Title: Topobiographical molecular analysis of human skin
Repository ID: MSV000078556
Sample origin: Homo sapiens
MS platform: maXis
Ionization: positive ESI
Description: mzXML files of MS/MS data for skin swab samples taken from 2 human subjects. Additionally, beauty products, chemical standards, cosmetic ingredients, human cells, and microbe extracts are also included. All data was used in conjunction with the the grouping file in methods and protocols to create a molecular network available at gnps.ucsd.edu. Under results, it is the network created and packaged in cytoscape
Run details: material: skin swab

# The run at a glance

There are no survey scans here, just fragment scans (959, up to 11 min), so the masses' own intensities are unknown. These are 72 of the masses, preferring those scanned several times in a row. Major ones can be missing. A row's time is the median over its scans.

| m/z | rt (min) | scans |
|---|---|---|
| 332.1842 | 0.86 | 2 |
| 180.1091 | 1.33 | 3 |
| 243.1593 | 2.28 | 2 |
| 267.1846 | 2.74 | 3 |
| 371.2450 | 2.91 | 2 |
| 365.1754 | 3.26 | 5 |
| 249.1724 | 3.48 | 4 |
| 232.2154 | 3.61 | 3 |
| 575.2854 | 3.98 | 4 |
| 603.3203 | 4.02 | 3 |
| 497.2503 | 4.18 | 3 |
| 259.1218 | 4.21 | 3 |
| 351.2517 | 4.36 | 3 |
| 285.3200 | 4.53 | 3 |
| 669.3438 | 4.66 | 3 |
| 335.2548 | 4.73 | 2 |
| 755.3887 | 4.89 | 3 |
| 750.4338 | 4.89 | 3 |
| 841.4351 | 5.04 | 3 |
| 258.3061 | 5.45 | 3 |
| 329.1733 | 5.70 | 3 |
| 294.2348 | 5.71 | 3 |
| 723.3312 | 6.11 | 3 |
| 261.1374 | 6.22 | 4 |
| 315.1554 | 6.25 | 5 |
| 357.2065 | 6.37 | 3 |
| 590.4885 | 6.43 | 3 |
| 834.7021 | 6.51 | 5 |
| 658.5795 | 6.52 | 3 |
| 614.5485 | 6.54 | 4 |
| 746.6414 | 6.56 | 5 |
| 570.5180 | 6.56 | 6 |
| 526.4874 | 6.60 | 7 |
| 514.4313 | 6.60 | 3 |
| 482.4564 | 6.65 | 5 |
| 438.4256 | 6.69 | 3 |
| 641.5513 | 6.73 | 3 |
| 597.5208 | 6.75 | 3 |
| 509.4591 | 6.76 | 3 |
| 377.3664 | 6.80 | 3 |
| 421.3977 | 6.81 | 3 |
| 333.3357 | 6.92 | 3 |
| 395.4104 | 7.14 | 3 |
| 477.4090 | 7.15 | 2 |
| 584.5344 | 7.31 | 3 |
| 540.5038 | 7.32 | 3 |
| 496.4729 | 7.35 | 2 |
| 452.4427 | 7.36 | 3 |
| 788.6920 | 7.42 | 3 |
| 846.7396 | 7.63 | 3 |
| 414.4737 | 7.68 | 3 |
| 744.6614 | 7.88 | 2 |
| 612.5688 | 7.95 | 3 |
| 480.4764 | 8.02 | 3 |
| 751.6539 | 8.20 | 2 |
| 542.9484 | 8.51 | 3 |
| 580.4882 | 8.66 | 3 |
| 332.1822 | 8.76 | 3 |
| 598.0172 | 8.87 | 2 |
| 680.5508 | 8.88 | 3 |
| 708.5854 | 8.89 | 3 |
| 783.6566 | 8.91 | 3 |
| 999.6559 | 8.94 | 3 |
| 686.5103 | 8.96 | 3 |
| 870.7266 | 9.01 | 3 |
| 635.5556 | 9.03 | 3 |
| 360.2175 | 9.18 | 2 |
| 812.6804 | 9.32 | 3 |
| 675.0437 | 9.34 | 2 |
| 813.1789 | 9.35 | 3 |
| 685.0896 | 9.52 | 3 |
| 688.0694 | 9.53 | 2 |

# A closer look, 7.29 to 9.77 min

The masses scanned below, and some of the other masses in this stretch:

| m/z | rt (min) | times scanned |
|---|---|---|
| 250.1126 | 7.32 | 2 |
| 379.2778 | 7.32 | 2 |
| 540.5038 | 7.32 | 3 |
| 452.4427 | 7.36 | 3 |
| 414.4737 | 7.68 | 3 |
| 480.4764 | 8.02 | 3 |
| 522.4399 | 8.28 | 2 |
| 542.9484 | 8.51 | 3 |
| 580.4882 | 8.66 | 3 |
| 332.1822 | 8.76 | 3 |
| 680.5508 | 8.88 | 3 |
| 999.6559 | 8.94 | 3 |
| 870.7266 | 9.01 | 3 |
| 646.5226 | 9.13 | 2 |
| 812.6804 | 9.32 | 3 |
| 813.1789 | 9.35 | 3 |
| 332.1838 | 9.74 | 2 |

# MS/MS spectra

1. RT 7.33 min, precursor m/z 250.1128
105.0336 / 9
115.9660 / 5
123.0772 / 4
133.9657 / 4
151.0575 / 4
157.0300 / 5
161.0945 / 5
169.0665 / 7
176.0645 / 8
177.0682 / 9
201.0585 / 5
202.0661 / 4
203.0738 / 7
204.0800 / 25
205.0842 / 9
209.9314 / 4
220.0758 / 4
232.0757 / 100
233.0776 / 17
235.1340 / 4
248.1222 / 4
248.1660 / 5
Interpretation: Probably not a sample metabolite as such: calcium adduct ion, CaC12H20NO2+. Confidence 0.71.

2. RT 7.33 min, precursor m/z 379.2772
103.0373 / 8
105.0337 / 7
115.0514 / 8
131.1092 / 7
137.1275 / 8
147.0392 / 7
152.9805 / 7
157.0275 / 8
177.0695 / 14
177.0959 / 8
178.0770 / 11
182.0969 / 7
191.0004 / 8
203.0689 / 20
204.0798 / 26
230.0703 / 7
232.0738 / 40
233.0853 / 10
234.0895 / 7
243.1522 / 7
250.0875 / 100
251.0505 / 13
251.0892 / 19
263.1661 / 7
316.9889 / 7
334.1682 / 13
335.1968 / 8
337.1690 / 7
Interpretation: Composition C21H40NaO4+; not identified further. This ion alone may not settle the call. Some main peaks are unassigned, so the spectrum may be mixed.

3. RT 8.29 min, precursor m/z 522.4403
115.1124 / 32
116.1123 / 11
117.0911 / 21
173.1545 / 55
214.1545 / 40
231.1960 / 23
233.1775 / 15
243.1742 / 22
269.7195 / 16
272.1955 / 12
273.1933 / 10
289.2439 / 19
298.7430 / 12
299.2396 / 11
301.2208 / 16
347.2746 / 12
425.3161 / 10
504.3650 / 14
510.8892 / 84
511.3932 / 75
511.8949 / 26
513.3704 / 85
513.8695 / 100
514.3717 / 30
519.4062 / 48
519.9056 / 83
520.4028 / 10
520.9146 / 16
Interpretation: Ion formula probably C28H60NO7+. A better scan would help confirm this. Some main peaks are unassigned, so the spectrum may be mixed.

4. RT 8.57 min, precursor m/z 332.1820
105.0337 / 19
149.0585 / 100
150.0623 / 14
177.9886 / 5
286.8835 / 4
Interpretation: Ion formula probably C19H26NO4+. A better scan would help confirm this. Confidence 0.64.
Peak assignments: 105.0337 C7H5O+ | 149.0585 C9H9O2+ (C10H17NO2 lost)

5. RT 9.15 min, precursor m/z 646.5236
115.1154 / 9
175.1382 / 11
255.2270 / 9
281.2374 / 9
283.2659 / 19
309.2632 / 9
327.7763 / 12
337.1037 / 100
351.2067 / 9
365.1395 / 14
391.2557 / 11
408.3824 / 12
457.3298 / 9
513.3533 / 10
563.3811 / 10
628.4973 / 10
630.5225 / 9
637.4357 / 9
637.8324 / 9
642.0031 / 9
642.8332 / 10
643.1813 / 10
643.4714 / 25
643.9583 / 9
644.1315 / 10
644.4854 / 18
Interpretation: Ion formula probably C36H72NO8+. This ion alone may not settle the call.

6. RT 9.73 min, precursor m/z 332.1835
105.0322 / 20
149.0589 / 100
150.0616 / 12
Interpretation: Ion formula probably C19H26NO4+. A better scan would help confirm this. Confidence 0.69.
Peak assignments: 105.0322 C7H5O+ | 149.0589 C9H9O2+ (C10H17NO2 lost)

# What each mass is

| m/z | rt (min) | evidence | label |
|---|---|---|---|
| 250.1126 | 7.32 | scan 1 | probably a calcium adduct ion |
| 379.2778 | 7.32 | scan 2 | probably C21H40NaO4+ (the spectrum may be mixed) |
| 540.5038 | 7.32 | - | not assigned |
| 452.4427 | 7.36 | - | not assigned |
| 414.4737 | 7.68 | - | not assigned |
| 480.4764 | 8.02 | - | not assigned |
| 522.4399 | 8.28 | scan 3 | tentatively C28H60NO7+ (the spectrum may be mixed) |
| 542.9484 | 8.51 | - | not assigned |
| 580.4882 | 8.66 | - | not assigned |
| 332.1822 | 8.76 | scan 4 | tentatively C19H26NO4+ |
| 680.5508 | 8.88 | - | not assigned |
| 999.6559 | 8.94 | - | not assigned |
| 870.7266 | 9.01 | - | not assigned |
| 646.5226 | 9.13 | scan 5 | tentatively C36H72NO8+ |
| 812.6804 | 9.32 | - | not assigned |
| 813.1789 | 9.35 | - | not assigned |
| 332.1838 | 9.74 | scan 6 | tentatively C19H26NO4+ |